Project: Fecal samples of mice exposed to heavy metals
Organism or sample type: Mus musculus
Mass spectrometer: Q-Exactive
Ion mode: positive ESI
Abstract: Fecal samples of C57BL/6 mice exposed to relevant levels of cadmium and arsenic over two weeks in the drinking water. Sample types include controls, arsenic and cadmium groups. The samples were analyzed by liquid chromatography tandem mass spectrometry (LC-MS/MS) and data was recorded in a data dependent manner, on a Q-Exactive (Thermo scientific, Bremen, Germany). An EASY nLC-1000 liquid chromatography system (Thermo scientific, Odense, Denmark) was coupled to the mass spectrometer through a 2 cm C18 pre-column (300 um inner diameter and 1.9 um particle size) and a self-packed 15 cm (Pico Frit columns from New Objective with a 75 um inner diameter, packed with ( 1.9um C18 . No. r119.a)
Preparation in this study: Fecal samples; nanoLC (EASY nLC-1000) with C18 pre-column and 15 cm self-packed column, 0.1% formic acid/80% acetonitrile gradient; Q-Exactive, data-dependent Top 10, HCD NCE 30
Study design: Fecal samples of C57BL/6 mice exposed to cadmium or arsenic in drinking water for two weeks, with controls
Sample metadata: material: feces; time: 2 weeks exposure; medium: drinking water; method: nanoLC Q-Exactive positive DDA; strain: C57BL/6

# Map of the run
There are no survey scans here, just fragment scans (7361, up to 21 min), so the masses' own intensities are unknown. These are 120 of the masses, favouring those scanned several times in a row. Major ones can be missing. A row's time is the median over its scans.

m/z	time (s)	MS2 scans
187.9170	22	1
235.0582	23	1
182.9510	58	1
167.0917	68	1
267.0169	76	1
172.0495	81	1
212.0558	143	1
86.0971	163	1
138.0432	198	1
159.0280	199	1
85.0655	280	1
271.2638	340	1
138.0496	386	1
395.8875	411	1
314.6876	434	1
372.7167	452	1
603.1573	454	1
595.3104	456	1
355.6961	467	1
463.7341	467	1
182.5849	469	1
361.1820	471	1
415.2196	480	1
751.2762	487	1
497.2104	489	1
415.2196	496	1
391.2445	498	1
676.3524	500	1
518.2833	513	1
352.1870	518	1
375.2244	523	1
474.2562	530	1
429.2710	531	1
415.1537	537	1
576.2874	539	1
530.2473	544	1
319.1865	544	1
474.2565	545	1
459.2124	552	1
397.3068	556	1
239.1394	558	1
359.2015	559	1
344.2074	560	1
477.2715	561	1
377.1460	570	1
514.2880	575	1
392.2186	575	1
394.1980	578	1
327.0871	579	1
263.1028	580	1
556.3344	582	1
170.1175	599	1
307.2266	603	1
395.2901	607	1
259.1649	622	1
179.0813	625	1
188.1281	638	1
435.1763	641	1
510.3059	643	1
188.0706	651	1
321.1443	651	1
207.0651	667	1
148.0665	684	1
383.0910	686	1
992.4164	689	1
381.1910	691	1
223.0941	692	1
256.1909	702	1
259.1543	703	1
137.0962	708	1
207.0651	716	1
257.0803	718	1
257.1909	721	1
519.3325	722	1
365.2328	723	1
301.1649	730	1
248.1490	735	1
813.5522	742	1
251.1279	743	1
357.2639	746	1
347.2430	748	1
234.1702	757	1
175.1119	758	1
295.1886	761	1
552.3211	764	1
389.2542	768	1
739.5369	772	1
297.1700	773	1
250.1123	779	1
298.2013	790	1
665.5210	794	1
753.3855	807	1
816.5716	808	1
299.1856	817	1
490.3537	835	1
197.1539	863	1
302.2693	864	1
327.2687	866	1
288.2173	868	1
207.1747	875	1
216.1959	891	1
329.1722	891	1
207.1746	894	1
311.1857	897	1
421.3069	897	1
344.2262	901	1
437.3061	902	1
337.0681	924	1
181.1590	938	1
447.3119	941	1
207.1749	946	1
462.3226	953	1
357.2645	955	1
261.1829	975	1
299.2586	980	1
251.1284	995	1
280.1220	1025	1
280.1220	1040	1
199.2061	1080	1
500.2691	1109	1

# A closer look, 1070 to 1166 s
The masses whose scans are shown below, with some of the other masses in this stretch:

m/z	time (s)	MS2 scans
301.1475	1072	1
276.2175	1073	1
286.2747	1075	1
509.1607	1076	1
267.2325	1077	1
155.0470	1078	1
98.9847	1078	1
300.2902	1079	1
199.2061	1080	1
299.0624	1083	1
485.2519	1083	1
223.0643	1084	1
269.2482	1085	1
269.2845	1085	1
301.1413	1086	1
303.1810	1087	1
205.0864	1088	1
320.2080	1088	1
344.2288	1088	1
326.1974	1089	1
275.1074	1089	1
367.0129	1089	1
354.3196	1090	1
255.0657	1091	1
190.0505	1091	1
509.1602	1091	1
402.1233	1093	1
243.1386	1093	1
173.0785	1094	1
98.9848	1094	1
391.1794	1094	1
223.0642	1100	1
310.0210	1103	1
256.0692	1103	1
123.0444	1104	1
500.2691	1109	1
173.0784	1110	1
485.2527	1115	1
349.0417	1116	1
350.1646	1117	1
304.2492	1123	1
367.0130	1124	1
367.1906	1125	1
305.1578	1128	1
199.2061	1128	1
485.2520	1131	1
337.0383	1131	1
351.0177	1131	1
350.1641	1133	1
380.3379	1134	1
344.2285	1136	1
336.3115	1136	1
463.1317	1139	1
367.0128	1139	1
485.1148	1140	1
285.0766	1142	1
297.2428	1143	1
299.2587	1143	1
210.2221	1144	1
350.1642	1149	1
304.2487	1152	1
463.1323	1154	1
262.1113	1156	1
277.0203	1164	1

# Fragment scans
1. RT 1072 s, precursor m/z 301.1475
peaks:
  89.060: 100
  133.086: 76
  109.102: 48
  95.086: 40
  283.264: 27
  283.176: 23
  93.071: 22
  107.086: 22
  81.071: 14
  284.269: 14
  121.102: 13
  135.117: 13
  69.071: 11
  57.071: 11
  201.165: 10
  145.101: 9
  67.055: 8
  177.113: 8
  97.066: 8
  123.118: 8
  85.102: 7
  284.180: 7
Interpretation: Candidate ion formulas, none certain: C15H25O4S+ 0.64. Under C15H25O4S+: assigned product ions: 201.165 C15H21+, 145.101 C11H13+, 135.117 C10H15+, 123.118 C9H15+, 121.102 C9H13+, 109.102 C8H13+, 107.086 C8H11+, 97.066 C6H9O+, 95.086 C7H11+, 93.071 C7H9+, 85.102 C6H13+, 81.071 C6H9+, 69.071 C5H9+, 67.055 C5H7+, 57.071 C4H9+. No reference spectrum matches.

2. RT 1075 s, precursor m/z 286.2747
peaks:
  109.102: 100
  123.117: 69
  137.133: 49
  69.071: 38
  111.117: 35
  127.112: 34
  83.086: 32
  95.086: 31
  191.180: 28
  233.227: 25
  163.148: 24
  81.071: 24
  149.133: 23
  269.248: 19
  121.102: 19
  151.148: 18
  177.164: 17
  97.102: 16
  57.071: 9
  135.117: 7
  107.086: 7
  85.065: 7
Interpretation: Likely formula C17H32O2 ([M+NH4]+, ion C17H36NO2+).
Peaks: 57.071: C4H9+; 69.071: C5H9+; 81.071: C6H9+; 83.086: C6H11+; 85.065: C5H9O+; 95.086: C7H11+; 97.102: C7H13+; 107.086: C8H11+; 109.102: C8H13+; 111.117: C8H15+; 121.102: C9H13+; 123.117: C9H15+; 127.112: C8H15O+; 135.117: C10H15+; 137.133: C10H17+; 149.133: C11H17+; 151.148: C11H19+; 191.180: C14H23+; 233.227: C17H29+ (loss of 2 H2O + NH3); 269.248: C17H33O2+ (loss of NH3)

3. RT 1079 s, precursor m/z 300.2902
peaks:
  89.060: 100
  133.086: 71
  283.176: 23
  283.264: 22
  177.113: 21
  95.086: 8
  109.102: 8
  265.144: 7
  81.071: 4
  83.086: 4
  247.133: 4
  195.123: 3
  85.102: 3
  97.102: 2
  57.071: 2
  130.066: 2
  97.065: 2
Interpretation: The ion is C18H38NO2+.
Peaks: 81.071: C6H9+; 95.086: C7H11+; 109.102: C8H13+; 283.264: C18H35O2+ (loss of NH3)

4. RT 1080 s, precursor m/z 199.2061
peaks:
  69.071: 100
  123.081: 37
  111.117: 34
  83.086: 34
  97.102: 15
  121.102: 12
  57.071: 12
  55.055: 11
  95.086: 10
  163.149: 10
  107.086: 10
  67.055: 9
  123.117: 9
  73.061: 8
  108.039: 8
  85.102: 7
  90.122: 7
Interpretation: Likely formula C13H26O ([M+H]+, ion C13H27O+).
Peaks: 55.055: C4H7+; 57.071: C4H9+; 67.055: C5H7+; 69.071: C5H9+; 83.086: C6H11+; 85.102: C6H13+; 95.086: C7H11+; 97.102: C7H13+; 111.117: C8H15+ (loss of C5H12O)

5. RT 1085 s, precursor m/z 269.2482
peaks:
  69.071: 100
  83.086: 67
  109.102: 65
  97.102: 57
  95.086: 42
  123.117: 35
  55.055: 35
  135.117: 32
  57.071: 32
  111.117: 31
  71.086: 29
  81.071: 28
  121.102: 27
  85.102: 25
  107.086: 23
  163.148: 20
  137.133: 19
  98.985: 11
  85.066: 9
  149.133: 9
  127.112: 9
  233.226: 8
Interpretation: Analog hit: FA 16:1 | [M+H]+ | delta +14.0157 | +CH2. So [M+H]+ of C17H32O2. Reads as one more CH2 (methylated form or homolog).
Peaks: 55.055: C4H7+; 57.071: C4H9+; 69.071: C5H9+; 71.086: C5H11+; 81.071: C6H9+; 83.086: C6H11+; 85.066: C5H9O+; 85.102: C6H13+; 95.086: C7H11+; 97.102: C7H13+; 107.086: C8H11+; 109.102: C8H13+; 111.117: C8H15+; 121.102: C9H13+; 123.117: C9H15+; 127.112: C8H15O+; 135.117: C10H15+; 137.133: C10H17+

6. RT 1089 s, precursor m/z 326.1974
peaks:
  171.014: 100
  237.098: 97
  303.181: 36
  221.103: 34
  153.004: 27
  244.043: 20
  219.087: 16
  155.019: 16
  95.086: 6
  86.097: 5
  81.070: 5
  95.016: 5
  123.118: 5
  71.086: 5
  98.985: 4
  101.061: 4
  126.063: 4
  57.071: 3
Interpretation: Fragments with one fitting formula: 95.086 C7H11+, 86.097 C5H12N+, 81.070 C6H9+. No formula scored well. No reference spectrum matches.

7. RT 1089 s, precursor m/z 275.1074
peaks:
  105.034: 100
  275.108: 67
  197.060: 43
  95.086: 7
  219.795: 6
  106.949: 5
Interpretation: Likely formula C19H14O2 ([M+H]+, ion C19H15O2+). Class: Benzene and substituted derivatives.
Peaks: 105.034: C7H5O+; 197.060: C13H9O2+ (loss of C6H6); 275.108: C19H15O2+ precursor
Ranked candidates for C19H14O2 [M+H]+: 4-Phenoxybenzophenone, O=C(c1ccccc1)c1ccc(Oc2ccccc2)cc1: 19%; [4-(4-hydroxyphenyl)phenyl]-phenylmethanone, O=C(c1ccccc1)c1ccc(-c2ccc(O)cc2)cc1: 11%; other: 70%

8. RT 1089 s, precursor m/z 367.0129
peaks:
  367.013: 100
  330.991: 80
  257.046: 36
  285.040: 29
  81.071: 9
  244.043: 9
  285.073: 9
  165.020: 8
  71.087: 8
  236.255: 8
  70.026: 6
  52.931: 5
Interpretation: Tentative composition C15H11O9S+.
Peaks: 165.020: C8H5O4+; 257.046: C14H9O5+; 285.040: C15H9O6+ (loss of H2O3S); 367.013: C15H11O9S+ precursor
Ranked candidates for C15H10O9S [M+H]+: Kaempferol 8-C-sulfate, O=c1c(O)c(-c2ccc(O)cc2)oc2c(S(=O)(=O)O)c(O)cc(O)c12: 27%; O=c1c(O)c(-c2cc(O)cc(S(=O)(=O)O)c2)oc2cc(O)cc(O)c12: 6%; O=c1cc(-c2ccc(O)c(O)c2)oc2c(S(=O)(=O)O)c(O)cc(O)c12: 4%; other: 63%

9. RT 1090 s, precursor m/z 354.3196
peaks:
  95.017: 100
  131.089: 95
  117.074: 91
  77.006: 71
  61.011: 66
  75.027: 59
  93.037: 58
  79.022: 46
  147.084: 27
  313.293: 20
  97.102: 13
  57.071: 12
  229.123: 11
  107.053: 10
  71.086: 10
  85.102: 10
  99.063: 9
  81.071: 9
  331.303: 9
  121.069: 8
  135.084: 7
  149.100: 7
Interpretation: Fragments with one fitting formula: 97.102 C7H13+, 85.102 C6H13+, 81.071 C6H9+, 71.086 C5H11+, 57.071 C4H9+. No formula scored well. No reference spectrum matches.

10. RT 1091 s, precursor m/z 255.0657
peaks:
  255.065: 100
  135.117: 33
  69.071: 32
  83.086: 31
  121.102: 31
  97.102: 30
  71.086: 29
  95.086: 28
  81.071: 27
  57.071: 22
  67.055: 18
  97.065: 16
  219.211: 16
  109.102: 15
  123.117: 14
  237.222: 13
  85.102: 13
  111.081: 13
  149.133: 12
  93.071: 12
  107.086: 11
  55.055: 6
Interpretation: Fragments with one fitting formula: 111.081 C7H11O+, 97.065 C6H9O+, 83.086 C6H11+, 81.071 C6H9+, 71.086 C5H11+, 69.071 C5H9+, 67.055 C5H7+, 57.071 C4H9+, 55.055 C4H7+. No formula scored well. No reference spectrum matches.

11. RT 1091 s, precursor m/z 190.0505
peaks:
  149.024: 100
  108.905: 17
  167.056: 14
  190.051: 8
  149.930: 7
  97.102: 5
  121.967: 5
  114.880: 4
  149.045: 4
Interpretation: Tentative composition C10H8NO3+. This ion alone may not settle the call.
Peaks: 149.024: C8H5O3+ (loss of C2H3N); 190.051: C10H8NO3+ precursor

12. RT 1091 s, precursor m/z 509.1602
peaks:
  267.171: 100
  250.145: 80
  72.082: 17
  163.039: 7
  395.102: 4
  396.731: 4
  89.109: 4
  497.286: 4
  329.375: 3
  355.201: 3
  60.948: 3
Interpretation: Fragments with one fitting formula: 72.082 C4H10N+. Candidate ion formulas, none certain: C23H29N2O9S+ 0.11. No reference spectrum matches.

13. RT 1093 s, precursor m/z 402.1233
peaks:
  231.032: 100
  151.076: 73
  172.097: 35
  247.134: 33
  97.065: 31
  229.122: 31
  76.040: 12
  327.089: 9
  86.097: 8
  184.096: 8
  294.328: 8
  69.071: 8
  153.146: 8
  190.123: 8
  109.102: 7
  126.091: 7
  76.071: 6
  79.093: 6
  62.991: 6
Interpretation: Tentative composition C17H24NO8S+.
Peaks: 62.991: CH3OS+; 69.071: C5H9+; 76.040: C2H6NO2+; 86.097: C5H12N+; 97.065: C6H9O+; 109.102: C8H13+; 151.076: C9H11O2+; 172.097: C8H14NO3+; 190.123: C12H16NO+; 229.122: C15H17O2+; 231.032: C9H11O5S+; 247.134: C15H19O3+

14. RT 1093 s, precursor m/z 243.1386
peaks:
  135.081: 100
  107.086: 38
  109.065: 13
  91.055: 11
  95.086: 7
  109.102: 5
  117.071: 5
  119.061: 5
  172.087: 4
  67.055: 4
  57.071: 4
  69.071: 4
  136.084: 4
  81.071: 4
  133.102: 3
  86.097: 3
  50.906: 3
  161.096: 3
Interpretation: Tentative composition C16H19O2+.
Peaks: 67.055: C5H7+; 91.055: C7H7+; 95.086: C7H11+; 107.086: C8H11+; 109.065: C7H9O+; 109.102: C8H13+; 117.071: C9H9+; 135.081: C9H11O+

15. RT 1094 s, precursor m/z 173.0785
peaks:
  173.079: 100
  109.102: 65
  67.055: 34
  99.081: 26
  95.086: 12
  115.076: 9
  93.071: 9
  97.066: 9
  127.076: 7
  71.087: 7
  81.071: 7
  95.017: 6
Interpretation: Tentative composition C6H14NaO4+. The call may need more than this one scan.

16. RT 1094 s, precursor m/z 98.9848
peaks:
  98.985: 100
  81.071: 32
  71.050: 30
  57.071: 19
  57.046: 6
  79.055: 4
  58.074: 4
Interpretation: No formula scored well. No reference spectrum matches.

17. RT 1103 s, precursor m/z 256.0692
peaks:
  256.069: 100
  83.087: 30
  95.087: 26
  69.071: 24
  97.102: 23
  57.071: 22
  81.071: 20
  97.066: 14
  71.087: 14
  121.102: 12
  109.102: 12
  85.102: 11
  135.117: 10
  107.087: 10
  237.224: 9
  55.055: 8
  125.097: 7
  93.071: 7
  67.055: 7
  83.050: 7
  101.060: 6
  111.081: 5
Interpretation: Fragments with one fitting formula: 97.066 C6H9O+, 93.071 C7H9+, 83.050 C5H7O+, 81.071 C6H9+, 67.055 C5H7+, 55.055 C4H7+. No formula scored well. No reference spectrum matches.

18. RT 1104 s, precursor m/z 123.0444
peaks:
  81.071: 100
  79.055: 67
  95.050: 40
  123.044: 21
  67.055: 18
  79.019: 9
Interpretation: Likely formula C7H6O2 ([M+H]+, ion C7H7O2+).
Peaks: 67.055: C5H7+ (loss of C2O2); 79.019: C5H3O+ (loss of C2H4O); 79.055: C6H7+ (loss of CO2); 95.050: C6H7O+ (loss of CO); 123.044: C7H7O2+ precursor
Ranked candidates for C7H6O2 [M+H]+: cyclopenta-1,3-diene-1,2-dicarbaldehyde, O=CC1=C(C=O)CC=C1: 26%; 8,9-dioxabicyclo[5.2.0]nona-1(7),2,5-triene, C1=Cc2ooc2C=CC1: 4%; other: 70%

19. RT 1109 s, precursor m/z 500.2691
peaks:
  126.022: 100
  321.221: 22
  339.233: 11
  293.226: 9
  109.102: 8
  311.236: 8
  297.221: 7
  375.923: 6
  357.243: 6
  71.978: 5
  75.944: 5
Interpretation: The ion is C25H42NO7S+.
Peaks: 109.102: C8H13+; 126.022: C2H8NO3S+; 293.226: C22H29+; 297.221: C21H29O+; 339.233: C23H31O2+; 357.243: C23H33O3+
Ranked candidates for C25H41NO7S [M+H]+: CC(CC(=O)NCCS(=O)(=O)O)C1CCC2C3C(O)C(O)C4CC(=O)CCC4(C)C3CCC12C (in silico): 11%; CC(CC(=O)NCCS(=O)(=O)O)C1CCC2C3CC(=O)C4CC(O)C(O)CC4(C)C3CCC12C (in silico): 5%; other: 84%

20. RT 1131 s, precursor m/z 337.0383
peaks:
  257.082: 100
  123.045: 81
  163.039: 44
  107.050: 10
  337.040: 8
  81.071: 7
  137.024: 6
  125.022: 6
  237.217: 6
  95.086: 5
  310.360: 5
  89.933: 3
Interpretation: Likely formula C15H12O7S ([M+H]+, ion C15H13O7S+).
Peaks: 107.050: C7H7O+; 123.045: C7H7O2+; 137.024: C7H5O3+; 163.039: C9H7O3+; 257.082: C15H13O4+ (loss of SO3); 337.040: C15H13O7S+ precursor
Ranked candidates for C15H12O7S [M+H]+: O=C1c2ccc(O)cc2OCC1c1ccc(OS(=O)(=O)O)cc1 (in silico): 9%; O=C1c2ccc(OS(=O)(=O)O)cc2OCC1c1ccc(O)cc1 (in silico): 6%; other: 85%

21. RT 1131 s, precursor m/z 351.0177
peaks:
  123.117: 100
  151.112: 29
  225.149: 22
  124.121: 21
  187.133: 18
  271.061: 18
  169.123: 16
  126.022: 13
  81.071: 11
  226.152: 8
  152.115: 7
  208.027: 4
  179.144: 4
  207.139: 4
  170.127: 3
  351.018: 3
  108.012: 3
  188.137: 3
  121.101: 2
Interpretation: Losses from the precursor: SO3 to 271.061. Fragments with one fitting formula: 123.117 C9H15+, 81.071 C6H9+. No formula scored well. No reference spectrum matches.

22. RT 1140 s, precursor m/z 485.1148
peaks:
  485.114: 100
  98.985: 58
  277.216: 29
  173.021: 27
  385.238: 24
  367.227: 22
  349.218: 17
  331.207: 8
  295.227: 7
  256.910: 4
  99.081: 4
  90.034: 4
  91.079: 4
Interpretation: Tentative composition C23H21F3N2NaO3S+. This ion alone may not settle the call.

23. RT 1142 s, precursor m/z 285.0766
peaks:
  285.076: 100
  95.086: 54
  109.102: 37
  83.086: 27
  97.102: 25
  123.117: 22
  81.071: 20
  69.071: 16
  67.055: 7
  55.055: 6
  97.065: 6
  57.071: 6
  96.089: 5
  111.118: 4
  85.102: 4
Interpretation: Fragments with one fitting formula: 97.065 C6H9O+, 83.086 C6H11+, 81.071 C6H9+, 69.071 C5H9+, 67.055 C5H7+, 57.071 C4H9+, 55.055 C4H7+. Candidate ion formulas, none certain: C14H15ClN2NaO+ 0.09. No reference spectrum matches.

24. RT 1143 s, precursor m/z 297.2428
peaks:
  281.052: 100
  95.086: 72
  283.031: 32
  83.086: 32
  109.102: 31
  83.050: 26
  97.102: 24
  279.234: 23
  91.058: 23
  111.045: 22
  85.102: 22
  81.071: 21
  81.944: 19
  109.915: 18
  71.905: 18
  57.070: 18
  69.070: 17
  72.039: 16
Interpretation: The ion is C18H33O3+. This scan alone may not settle the call.
Peaks: 57.070: C4H9+; 69.070: C5H9+; 81.071: C6H9+; 83.050: C5H7O+; 83.086: C6H11+; 85.102: C6H13+; 95.086: C7H11+; 97.102: C7H13+; 109.102: C8H13+; 111.045: C6H7O2+; 279.234: C18H31O2+ (loss of H2O)

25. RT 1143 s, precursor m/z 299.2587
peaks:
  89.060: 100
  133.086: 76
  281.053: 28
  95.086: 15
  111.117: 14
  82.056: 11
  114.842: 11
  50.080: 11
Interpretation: Tentative composition C18H35O3+.
Peaks: 95.086: C7H11+; 111.117: C8H15+
Ranked candidates for C18H34O3 [M+H]+: [(Z)-hexadec-9-enyl] 2-hydroxyacetate, CCCCCCC=CCCCCCCCCOC(=O)CO: 15%; hexadec-11-enyl 2-hydroxyacetate, CCCCC=CCCCCCCCCCCOC(=O)CO: 7%; methyl 2-tetradecyloxirane-2-carboxylate, CCCCCCCCCCCCCCC1(C(=O)OC)CO1: 5%; other: 73%

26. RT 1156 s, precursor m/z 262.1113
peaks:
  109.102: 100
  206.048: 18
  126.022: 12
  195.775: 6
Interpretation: Likely formula C11H19NO4S ([M+H]+, ion C11H20NO4S+).
Peaks: 109.102: C8H13+; 126.022: C2H8NO3S+

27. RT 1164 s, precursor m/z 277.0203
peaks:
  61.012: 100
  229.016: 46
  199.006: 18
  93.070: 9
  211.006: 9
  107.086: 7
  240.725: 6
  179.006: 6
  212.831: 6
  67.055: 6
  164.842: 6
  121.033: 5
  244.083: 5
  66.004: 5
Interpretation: Fragments with one fitting formula: 67.055 C5H7+. No formula scored well. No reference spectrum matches.

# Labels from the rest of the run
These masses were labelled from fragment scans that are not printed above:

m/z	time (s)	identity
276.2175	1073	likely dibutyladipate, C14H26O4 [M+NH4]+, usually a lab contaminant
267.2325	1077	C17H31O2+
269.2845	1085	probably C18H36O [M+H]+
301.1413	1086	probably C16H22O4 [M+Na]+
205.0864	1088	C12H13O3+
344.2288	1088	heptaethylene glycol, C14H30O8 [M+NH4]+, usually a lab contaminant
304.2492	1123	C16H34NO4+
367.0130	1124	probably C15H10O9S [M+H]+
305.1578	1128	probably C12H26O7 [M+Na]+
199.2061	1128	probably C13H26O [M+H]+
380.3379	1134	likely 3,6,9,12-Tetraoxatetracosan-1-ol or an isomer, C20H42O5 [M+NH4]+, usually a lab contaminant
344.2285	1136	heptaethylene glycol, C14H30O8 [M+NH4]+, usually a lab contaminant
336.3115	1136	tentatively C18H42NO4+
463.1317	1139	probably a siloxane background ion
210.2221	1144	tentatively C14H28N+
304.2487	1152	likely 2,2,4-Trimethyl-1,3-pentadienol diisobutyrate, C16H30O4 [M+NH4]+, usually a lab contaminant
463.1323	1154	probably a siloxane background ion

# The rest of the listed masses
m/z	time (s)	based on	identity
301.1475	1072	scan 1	unknown
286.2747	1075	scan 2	probably C17H32O2 [M+NH4]+
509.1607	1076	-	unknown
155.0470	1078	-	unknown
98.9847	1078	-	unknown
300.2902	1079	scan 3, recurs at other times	C18H38NO2+ (perhaps background, or a peak's tail)
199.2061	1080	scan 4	probably C13H26O [M+H]+
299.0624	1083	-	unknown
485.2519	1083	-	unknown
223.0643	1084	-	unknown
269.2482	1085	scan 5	probably C17H32O2 [M+H]+
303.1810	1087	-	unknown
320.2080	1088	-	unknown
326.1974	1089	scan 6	unknown
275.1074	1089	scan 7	probably C19H14O2 [M+H]+
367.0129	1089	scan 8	tentatively C15H11O9S+
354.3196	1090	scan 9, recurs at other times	unknown (perhaps background, or a peak's tail)
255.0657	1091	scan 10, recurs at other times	unknown (perhaps background, or a peak's tail)
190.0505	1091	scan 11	tentatively C10H8NO3+
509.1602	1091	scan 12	unknown
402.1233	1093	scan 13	tentatively C17H24NO8S+
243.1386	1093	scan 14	tentatively C16H19O2+
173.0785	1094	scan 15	tentatively C6H14NaO4+
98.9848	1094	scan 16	unknown
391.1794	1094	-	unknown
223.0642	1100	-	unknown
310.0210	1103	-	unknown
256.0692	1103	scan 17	unknown
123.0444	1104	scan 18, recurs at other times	probably C7H6O2 [M+H]+ (perhaps background, or a peak's tail)
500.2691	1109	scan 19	C25H42NO7S+
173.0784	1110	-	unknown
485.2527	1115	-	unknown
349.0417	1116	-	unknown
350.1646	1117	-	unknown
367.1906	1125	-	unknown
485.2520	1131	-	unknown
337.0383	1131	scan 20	probably C15H12O7S [M+H]+
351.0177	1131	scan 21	unknown
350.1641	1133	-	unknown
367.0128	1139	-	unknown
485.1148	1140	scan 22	tentatively C23H21F3N2NaO3S+
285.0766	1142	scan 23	unknown
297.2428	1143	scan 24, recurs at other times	probably C18H33O3+ (perhaps background, or a peak's tail)
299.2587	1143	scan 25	tentatively C18H35O3+
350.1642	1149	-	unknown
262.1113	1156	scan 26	probably C11H19NO4S [M+H]+
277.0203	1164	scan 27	unknown